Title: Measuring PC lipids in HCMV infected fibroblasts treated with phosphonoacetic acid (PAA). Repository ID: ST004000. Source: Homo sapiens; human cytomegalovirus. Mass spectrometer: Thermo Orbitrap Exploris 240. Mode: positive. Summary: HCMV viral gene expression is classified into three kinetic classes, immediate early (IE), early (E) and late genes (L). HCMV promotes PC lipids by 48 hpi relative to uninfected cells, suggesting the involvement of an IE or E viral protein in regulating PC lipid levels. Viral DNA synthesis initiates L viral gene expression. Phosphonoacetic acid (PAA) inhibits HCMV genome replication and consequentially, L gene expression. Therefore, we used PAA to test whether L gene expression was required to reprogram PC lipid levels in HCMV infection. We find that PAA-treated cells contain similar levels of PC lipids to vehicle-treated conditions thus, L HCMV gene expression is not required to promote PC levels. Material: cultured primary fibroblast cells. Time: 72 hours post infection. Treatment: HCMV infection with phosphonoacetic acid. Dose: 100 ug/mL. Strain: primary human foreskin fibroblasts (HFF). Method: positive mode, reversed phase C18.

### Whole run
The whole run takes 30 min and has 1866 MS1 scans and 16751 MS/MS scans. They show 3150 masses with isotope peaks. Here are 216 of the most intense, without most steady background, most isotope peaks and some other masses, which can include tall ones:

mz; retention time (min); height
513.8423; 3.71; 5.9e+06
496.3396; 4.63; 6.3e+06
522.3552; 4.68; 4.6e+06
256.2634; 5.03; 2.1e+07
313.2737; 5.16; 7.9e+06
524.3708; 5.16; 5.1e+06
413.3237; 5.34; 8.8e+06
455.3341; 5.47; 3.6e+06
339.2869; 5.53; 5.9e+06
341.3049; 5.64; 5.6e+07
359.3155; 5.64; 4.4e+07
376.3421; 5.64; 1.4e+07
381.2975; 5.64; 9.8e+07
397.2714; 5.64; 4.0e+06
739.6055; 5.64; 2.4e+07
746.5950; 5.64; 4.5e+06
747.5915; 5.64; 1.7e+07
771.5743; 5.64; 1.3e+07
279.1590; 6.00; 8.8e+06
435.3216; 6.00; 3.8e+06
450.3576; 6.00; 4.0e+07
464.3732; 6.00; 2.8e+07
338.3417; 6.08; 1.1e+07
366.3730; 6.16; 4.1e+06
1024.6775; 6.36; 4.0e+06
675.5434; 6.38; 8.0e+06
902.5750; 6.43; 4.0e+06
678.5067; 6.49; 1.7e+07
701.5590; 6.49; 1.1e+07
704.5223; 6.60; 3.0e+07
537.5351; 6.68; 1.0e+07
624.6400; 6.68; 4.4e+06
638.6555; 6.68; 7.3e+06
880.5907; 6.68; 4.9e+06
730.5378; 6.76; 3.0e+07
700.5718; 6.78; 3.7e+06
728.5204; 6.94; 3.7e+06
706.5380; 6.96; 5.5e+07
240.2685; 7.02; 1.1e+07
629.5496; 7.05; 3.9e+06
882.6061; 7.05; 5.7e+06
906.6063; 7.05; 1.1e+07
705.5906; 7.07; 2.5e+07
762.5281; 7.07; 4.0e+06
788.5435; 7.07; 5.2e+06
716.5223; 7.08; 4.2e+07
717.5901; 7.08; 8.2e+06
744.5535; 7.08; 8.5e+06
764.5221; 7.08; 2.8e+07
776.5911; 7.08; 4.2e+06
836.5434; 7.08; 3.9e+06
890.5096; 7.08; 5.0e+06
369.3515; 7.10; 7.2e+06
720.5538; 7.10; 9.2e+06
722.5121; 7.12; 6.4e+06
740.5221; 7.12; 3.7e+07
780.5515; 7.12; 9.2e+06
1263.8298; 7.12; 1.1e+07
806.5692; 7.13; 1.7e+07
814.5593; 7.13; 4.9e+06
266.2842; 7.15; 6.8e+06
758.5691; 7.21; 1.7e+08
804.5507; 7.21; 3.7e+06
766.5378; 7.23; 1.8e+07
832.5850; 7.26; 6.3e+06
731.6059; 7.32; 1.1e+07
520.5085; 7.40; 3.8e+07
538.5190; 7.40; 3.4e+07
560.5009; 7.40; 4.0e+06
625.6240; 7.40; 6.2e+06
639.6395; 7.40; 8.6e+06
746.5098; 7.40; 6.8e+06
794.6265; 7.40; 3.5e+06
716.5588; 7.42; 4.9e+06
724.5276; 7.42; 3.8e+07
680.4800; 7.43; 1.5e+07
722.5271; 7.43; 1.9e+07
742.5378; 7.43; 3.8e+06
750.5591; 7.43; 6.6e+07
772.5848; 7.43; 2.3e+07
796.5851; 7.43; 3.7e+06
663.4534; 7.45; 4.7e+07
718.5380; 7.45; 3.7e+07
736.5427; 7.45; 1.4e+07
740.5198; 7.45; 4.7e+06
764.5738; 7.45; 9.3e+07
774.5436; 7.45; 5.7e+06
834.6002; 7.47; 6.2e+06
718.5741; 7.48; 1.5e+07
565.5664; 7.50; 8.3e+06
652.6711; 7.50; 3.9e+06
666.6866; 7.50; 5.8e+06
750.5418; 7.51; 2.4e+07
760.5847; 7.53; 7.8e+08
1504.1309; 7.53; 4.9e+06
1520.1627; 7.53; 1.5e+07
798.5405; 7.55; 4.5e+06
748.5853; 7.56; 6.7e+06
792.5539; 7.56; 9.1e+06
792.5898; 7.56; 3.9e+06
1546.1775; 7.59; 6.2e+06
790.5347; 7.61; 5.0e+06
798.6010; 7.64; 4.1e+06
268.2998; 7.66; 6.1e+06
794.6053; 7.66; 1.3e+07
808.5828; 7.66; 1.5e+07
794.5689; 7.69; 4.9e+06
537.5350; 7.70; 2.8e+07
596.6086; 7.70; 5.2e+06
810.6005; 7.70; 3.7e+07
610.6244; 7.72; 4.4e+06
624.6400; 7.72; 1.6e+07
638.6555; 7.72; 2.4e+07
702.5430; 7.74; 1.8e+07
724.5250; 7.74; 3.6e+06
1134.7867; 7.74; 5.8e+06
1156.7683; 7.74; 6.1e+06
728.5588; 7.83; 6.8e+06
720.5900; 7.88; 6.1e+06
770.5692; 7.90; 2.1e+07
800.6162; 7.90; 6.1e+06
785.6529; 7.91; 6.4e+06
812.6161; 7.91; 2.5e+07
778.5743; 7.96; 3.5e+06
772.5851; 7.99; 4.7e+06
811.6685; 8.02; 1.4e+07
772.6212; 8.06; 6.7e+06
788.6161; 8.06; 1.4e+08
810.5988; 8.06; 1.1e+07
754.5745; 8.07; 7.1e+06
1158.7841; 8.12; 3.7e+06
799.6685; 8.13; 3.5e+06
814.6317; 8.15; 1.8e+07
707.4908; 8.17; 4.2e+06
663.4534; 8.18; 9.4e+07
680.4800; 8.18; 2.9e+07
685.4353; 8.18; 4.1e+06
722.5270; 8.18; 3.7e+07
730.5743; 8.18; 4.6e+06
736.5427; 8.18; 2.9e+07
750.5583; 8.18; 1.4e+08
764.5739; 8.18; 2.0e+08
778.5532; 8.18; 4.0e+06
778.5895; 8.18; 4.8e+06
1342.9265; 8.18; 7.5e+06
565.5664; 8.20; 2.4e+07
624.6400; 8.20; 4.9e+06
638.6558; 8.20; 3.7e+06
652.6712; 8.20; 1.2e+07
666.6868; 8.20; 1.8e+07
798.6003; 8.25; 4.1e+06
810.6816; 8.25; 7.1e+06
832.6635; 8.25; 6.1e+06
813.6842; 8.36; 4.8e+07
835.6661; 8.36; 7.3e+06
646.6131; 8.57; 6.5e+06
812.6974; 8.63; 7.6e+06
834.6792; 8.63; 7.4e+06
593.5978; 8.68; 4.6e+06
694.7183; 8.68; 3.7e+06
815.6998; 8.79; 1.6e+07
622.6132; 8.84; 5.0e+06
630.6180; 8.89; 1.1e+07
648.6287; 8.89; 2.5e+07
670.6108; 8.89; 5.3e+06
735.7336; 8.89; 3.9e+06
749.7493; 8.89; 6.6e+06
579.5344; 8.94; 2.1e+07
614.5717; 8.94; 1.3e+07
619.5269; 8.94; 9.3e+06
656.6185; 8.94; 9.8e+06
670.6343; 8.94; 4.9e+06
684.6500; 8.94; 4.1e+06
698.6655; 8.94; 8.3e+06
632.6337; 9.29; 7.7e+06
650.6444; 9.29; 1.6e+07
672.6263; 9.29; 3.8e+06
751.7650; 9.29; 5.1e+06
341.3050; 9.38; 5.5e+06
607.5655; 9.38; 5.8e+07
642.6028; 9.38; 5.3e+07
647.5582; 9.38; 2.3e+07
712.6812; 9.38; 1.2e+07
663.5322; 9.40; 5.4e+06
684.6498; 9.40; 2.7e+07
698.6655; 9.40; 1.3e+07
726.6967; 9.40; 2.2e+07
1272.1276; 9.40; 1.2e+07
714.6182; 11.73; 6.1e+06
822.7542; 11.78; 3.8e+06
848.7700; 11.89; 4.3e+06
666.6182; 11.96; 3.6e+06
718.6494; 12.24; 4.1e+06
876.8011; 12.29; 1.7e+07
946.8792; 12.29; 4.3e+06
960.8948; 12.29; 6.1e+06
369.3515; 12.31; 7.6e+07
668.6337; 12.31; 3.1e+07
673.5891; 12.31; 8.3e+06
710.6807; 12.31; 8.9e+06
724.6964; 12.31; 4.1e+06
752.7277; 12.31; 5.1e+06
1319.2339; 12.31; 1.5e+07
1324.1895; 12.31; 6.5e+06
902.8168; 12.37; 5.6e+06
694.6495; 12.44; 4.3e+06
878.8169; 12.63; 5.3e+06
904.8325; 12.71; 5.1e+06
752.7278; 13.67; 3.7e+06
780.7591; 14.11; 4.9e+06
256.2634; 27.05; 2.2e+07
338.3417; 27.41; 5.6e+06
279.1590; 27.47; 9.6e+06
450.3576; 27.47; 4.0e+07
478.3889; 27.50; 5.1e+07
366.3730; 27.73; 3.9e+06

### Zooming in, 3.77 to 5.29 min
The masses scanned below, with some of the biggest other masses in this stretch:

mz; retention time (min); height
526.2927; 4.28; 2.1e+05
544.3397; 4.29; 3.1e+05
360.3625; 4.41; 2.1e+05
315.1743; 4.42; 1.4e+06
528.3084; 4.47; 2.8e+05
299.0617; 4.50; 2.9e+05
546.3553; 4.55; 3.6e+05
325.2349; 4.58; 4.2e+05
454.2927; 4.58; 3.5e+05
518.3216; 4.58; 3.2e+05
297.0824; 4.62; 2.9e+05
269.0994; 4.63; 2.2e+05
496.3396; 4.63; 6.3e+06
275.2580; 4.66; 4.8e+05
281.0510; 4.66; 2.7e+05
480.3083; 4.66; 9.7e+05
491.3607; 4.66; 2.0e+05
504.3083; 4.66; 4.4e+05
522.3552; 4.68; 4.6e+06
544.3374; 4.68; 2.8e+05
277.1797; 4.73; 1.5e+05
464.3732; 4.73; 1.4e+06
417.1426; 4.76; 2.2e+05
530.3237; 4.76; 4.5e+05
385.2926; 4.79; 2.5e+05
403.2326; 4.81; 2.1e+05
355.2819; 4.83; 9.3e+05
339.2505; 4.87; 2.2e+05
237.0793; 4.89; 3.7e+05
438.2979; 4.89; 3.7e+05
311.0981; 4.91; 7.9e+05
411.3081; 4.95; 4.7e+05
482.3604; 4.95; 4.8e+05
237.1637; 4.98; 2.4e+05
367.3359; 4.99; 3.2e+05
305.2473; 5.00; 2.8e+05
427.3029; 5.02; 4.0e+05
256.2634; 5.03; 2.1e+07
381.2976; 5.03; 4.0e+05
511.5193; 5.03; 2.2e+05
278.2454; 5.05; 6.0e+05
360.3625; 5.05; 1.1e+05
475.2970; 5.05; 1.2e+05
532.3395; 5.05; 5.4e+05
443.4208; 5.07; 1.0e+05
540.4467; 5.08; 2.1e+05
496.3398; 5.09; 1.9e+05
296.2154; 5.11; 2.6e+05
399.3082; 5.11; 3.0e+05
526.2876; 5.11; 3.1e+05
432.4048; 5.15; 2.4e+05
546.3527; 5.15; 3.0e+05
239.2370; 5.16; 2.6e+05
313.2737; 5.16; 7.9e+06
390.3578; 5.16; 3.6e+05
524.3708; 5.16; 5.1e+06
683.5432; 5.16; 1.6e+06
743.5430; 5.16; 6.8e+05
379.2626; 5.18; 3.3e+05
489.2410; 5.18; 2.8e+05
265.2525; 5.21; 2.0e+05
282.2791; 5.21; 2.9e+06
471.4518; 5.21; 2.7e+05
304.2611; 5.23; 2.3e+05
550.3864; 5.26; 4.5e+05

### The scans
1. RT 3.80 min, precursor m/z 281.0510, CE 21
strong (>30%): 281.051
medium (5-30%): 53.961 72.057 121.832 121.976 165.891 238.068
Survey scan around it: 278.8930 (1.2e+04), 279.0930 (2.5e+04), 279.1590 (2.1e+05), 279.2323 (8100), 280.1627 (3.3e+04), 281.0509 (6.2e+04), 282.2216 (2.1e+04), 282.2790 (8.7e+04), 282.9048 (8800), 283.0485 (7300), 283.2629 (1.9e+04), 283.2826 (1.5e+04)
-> Likely inorganic or metal-containing ion. Confidence 0.65.

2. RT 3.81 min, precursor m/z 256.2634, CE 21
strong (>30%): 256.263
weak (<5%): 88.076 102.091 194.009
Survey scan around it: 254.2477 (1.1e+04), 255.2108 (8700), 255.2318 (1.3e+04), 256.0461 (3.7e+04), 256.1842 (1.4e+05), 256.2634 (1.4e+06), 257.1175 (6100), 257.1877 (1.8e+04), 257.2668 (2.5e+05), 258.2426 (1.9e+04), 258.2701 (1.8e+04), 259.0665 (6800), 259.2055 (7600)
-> Peaks explained: 102.091 C5H12NO+, 88.076 C4H10NO+. Likely formula C16H33NO ([M+H]+, ion C16H34NO+).

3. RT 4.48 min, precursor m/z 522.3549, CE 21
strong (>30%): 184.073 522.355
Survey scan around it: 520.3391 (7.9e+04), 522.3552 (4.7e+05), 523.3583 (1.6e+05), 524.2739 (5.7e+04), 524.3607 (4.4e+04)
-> The ion is C26H53NO7P+. Confidence 1.00. Likely class: Glycerophospholipids.

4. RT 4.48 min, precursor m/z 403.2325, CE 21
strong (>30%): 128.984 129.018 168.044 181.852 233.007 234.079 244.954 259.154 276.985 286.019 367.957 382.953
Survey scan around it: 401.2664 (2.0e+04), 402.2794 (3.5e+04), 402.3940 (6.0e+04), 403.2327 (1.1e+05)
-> Ion formula probably C20H35O8+. Much of the strong signal is not assigned to this ion.

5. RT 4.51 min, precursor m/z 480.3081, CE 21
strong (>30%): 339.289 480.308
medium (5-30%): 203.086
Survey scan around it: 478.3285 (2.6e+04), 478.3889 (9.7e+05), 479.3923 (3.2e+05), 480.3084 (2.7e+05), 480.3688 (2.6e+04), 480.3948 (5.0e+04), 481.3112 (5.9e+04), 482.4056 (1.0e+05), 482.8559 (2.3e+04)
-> Fragments are those of a lysophosphatidylethanolamine. Mass fits LPE 18:1, C23H46NO7P, as [M+H]+.

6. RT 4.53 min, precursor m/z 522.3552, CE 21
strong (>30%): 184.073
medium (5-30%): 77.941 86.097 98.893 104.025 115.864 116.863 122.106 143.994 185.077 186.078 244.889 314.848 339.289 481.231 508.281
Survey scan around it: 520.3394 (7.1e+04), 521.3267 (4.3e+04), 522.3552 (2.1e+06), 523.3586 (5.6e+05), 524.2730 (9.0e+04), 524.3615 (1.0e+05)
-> Assigned product ions: 339.289 C21H39O3+, 184.073 C5H15NO4P+, 86.097 C5H12N+. The ion is C26H53NO7P+. Confidence 0.99. Likely class: Glycerophospholipids.

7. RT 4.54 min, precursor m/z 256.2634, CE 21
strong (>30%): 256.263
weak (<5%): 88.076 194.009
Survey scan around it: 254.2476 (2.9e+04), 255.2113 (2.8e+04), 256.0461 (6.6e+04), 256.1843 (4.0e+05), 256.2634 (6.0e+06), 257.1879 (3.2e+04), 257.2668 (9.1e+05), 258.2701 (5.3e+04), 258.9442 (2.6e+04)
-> Ion formula probably C16H34NO+. This scan alone may not settle the call.

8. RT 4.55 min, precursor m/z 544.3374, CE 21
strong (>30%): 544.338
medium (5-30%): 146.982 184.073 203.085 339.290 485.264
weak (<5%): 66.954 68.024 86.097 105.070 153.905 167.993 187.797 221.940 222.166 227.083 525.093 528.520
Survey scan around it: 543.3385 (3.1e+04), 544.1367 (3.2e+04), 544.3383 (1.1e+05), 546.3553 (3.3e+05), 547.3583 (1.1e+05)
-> Neutral losses: C3H9N to 485.264. Likely the lipid LPC 18:1 (C26H52NO7P, [M+Na]+). Confidence 0.74.

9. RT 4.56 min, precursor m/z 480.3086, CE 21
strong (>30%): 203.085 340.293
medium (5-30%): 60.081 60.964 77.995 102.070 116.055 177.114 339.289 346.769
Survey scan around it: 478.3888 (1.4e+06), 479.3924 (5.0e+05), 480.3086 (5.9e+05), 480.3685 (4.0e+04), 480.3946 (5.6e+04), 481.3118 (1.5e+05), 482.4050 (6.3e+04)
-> Neutral losses: C2H8NO4P to 339.289. Peaks explained: 339.289 C21H39O3+, 203.085 C16H11+. Ion formula probably C23H47NO7P+.

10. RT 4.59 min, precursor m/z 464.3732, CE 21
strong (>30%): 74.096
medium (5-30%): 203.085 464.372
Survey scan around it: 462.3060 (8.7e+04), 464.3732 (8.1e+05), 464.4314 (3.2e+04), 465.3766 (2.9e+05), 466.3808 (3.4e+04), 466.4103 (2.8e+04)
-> Ion formula probably C28H50NO4+. Confidence 0.78.

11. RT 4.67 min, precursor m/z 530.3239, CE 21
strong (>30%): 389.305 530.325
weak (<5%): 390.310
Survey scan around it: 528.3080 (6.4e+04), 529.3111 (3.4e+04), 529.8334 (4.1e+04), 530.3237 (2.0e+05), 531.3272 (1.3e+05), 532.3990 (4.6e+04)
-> LPE 22:4, C27H48NO7P, [M+H]+; lysophosphatidylethanolamine by its class-specific fragments. Double-bond position and branching are not determined.

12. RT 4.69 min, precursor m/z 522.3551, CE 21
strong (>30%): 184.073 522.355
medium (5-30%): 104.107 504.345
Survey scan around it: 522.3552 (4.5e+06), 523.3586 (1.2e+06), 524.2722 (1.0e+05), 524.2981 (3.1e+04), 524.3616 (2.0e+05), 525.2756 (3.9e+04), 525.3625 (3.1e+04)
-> Elutes with scan 8, and together they fit one molecule, C26H52NO7P, as [M+Na]+ there and [M+H]+ here. The ion is then C26H53NO7P+.

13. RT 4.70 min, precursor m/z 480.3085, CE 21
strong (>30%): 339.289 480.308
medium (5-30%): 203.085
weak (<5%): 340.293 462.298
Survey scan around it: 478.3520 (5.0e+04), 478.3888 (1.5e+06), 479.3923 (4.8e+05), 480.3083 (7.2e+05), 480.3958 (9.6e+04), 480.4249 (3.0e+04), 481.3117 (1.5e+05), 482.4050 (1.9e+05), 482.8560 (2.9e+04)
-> Peaks explained: 462.298 C23H45NO6P+, 339.289 C21H39O3+, 203.085 C16H11+. Lipid: LPE 18:1 (C23H46NO7P, [M+H]+). Double-bond position and branching are not determined.

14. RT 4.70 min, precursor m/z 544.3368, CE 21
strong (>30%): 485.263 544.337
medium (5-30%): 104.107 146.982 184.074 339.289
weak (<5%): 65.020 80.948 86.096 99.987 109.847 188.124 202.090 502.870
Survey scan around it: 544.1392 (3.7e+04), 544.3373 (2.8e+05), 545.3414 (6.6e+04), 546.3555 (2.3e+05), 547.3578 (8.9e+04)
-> C26H52NO7P, [M+Na]+: LPC 18:1 or an isomer (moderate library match). Compound class: lysophosphatidylcholine.

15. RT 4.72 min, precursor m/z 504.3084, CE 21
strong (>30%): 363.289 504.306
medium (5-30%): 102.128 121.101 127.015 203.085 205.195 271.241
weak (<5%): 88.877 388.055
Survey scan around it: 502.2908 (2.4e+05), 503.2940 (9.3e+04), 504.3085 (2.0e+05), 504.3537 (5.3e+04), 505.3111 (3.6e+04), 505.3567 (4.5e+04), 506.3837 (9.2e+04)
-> Peaks explained: 363.289 C23H39O3+, 271.241 C20H31+, 205.195 C15H25+, 203.085 C16H11+, 121.101 C9H13+, 102.128 C6H16N+. Fragments are those of a lysophosphatidylethanolamine. Mass fits LPE 20:3, C25H46NO7P, as [M+H]+.

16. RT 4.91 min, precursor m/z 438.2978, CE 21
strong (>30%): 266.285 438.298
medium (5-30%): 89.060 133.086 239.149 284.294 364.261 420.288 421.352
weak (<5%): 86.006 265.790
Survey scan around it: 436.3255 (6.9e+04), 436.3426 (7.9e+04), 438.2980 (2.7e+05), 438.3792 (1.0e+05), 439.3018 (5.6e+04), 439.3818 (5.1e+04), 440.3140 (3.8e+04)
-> Lipid LPE O-16:1 (C21H44NO6P, [M+H]+); chains and positions are not fixed. Confidence 0.94.

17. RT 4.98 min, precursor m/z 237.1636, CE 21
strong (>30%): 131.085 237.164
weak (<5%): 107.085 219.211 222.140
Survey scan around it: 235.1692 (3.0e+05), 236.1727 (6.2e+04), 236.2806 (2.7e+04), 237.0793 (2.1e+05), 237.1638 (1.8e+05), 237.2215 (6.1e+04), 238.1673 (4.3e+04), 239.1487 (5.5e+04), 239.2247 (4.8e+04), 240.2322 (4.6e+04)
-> The ion is C18H21+. Confidence 0.99.
Candidates, with the chance of each: 1,1-bis(3,5-dimethylphenyl)ethanol, Cc1cc(C)cc(C(C)(O)c2cc(C)cc(C)c2)c1 as [M+H-H2O]+ 0.08; 4-[1-(3,4-dimethylphenyl)ethenyl]-1,2-dimethylbenzene, C=C(c1ccc(C)c(C)c1)c1ccc(C)c(C)c1 as [M+H]+ 0.05; 1-[1-(3,5-dimethylphenyl)ethenyl]-3,5-dimethylbenzene, C=C(c1cc(C)cc(C)c1)c1cc(C)cc(C)c1 as [M+H]+ 0.04; 1,1-bis(2,5-dimethylphenyl)ethanol, Cc1ccc(C)c(C(C)(O)c2cc(C)ccc2C)c1 as [M+H-H2O]+ 0.03; none of these 0.80

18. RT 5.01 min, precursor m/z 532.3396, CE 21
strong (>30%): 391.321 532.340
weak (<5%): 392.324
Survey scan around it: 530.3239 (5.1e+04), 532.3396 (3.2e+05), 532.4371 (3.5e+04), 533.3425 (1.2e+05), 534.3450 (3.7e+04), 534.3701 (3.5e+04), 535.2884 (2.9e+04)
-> Level 3: LPE 22:3 | C27H50NO7P | [M+H]+. Double-bond position and branching are not determined.

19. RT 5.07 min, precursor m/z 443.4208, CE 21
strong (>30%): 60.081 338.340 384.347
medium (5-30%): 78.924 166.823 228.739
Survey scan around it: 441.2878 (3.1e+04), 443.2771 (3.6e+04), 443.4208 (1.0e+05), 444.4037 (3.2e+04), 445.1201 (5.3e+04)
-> Assigned ions: 384.347 C23H46NO3+, 60.081 C3H10N+. The ion is C26H55N2O3+. Confidence 0.96.

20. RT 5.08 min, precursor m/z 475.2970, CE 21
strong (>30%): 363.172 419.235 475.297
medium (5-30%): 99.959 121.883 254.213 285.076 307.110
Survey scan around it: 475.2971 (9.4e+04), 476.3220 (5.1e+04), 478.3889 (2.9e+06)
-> Peaks explained: 419.235 C24H36O4P+, 363.172 C20H28O4P+, 307.110 C16H20O4P+. Likely formula C28H43O4P ([M+H]+, ion C28H44O4P+). Confidence 0.94. Likely class: Organic phosphoric acids and derivatives.
Candidates for C28H43O4P [M+H]+, with the chance of each: bis(2,4-ditert-butylphenyl) hydrogen phosphate, CC(C)(C)c1ccc(OP(=O)(O)Oc2ccc(C(C)(C)C)cc2C(C)(C)C)c(C(C)(C)C)c1 0.34; none of these 0.66

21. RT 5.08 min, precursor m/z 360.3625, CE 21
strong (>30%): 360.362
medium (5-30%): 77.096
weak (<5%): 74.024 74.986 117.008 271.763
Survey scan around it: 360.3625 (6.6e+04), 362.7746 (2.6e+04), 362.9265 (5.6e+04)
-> Ion formula probably C25H46N+.

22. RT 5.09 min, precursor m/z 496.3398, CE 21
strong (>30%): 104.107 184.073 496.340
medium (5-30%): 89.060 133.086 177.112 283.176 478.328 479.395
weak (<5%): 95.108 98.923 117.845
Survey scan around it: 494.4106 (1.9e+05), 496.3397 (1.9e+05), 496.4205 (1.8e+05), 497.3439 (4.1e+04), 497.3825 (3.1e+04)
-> lysophosphatidylcholine; LPC 16:0; C24H50NO7P; [M+H]+.

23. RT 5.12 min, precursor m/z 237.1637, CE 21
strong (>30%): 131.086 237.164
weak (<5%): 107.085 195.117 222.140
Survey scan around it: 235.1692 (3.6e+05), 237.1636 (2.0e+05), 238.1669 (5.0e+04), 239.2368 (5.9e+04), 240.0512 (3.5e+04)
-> Assigned product ions: 195.117 C15H15+, 131.086 C10H11+, 107.085 C8H11+. The ion is C18H21+. Confidence 0.99.

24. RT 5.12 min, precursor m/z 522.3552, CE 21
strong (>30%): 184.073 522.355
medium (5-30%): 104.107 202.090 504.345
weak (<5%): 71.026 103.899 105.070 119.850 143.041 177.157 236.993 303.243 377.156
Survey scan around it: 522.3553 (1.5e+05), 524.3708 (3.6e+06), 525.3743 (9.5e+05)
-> This mass peaks at the same time as that of scan 8, and together they fit one molecule, C26H52NO7P, as [M+Na]+ there and [M+H]+ here. Fragments: 504.345 C26H51NO6P+, 184.073 C5H15NO4P+, 105.070 C8H9+, 104.107 C5H14NO+. Lipid: LPC 18:1 (C26H52NO7P, [M+H]+). The chain is known only by its carbons and double bonds.

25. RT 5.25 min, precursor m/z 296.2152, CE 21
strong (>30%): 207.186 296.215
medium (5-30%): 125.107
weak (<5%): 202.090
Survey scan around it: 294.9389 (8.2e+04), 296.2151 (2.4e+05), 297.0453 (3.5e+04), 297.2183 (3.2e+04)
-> Candidate ion formulas, none certain: C16H30N3S+ 0.60. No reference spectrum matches.

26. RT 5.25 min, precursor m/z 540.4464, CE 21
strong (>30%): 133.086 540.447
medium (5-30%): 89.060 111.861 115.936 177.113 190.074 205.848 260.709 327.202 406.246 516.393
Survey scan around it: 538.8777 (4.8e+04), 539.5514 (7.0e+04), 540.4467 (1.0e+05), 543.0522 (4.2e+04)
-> Tentatively CCCCCCCCCCCCCCOCCOCCOCCOCCOCCOCCOCCO or a related isomer (C28H58O8, [M+NH4]+). Confidence 0.57.

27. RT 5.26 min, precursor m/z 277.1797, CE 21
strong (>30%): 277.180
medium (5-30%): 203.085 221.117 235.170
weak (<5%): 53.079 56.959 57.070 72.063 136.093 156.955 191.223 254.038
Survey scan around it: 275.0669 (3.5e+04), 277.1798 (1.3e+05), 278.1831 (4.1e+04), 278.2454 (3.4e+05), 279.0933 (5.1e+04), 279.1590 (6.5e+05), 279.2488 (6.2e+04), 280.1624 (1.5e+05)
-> Neutral losses: C2H2O to 235.170, C4H8 to 221.117. The ion is C17H25O3+. This scan alone may not settle the call.

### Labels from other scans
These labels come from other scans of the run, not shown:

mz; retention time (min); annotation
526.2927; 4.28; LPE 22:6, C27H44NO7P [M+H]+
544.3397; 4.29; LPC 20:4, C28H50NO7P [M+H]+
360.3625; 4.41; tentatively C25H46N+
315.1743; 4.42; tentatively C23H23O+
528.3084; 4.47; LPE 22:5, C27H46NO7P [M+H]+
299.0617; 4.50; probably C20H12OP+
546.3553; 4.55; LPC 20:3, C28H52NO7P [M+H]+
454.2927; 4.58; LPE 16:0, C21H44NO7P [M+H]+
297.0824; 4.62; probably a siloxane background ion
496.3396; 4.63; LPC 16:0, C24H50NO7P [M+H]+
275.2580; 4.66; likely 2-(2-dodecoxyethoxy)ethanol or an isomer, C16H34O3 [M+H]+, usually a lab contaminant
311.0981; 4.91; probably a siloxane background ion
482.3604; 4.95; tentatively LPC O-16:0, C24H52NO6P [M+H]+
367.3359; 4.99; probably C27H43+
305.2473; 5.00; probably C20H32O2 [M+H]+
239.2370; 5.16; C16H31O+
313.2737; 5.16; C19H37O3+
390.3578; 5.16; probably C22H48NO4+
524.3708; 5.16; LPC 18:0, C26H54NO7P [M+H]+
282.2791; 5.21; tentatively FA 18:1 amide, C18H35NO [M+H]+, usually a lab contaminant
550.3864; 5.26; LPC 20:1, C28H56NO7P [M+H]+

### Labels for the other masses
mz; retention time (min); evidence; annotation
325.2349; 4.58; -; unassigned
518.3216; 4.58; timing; probably [M+Na]+ of the molecule that gives 496.3396 (LPC 16:0)
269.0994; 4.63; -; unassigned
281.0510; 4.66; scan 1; probably an inorganic or metal-containing ion
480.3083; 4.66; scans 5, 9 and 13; LPE 18:1, C23H46NO7P [M+H]+
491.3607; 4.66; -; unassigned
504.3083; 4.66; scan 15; LPE 20:3, C25H46NO7P [M+H]+
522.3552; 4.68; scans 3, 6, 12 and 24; LPC 18:1, C26H52NO7P [M+H]+
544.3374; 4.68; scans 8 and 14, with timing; probably [M+Na]+ of the molecule that gives 522.3552 (LPC 18:1)
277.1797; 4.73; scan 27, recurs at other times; probably C17H25O3+ (perhaps background, or a peak's tail)
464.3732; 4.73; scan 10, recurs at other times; tentatively C28H50NO4+ (perhaps background, or a peak's tail)
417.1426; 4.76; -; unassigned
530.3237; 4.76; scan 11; LPE 22:4, C27H48NO7P [M+H]+
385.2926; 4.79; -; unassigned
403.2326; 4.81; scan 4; tentatively C20H35O8+ (the spectrum may be mixed)
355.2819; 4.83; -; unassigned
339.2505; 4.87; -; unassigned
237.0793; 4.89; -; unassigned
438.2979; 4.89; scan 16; LPE O-16:1, C21H44NO6P [M+H]+
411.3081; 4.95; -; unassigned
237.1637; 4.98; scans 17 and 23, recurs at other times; C18H21+ (perhaps background, or a peak's tail)
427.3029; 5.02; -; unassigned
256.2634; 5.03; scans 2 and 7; probably C16H33NO [M+H]+
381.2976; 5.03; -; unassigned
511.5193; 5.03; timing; probably [2M+H]+ of the molecule that gives 256.2634 (C16H33NO)
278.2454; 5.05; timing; probably [M+Na]+ of the molecule that gives 256.2634 (C16H33NO)
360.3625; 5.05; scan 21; tentatively C25H46N+
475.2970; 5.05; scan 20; probably C28H43O4P [M+H]+
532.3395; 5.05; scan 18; LPE 22:3, C27H50NO7P [M+H]+
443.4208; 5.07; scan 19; C26H55N2O3+
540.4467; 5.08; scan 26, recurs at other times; tentatively CCCCCCCCCCCCCCOCCOCCOCCOCCOCCOCCOCCO or an isomer, C28H58O8 [M+NH4]+, usually a lab contaminant (perhaps background, or a peak's tail)
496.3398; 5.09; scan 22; LPC 16:0, C24H50NO7P [M+H]+
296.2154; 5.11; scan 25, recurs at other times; unassigned (perhaps background, or a peak's tail)
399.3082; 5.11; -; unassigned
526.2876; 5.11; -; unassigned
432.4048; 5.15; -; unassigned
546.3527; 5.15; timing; probably [M+Na]+ of the molecule that gives 524.3708 (LPC 18:0)
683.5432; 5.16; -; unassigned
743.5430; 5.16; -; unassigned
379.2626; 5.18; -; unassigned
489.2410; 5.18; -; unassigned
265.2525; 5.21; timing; probably [M+H-NH3]+ of the molecule that gives 282.2791 (tentatively FA 18:1 amide), usually a lab contaminant
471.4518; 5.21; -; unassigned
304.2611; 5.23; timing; probably [M+Na]+ of the molecule that gives 282.2791 (tentatively FA 18:1 amide), usually a lab contaminant

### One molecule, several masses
- At 4.63 min, 2 masses probably come from one molecule, LPC 16:0 (C24H50NO7P): 496.3396 [M+H]+ and 518.3216 [M+Na]+.
- At 4.68 min, 2 masses probably come from one molecule, LPC 18:1 (C26H52NO7P): 522.3552 [M+H]+ and 544.3374 [M+Na]+.
- At 5.03 min, 3 masses probably come from one molecule, C16H33NO: 256.2634 [M+H]+, 278.2454 [M+Na]+ and 511.5193 [2M+H]+.
- At 5.16 min, 2 masses probably come from one molecule, LPC 18:0 (C26H54NO7P): 524.3708 [M+H]+ and 546.3527 [M+Na]+.
- At 5.21 min, 3 masses probably come from one molecule, tentatively FA 18:1 amide (C18H35NO), usually a lab contaminant: 282.2791 [M+H]+, 304.2611 [M+Na]+ and 265.2525 [M+H-NH3]+.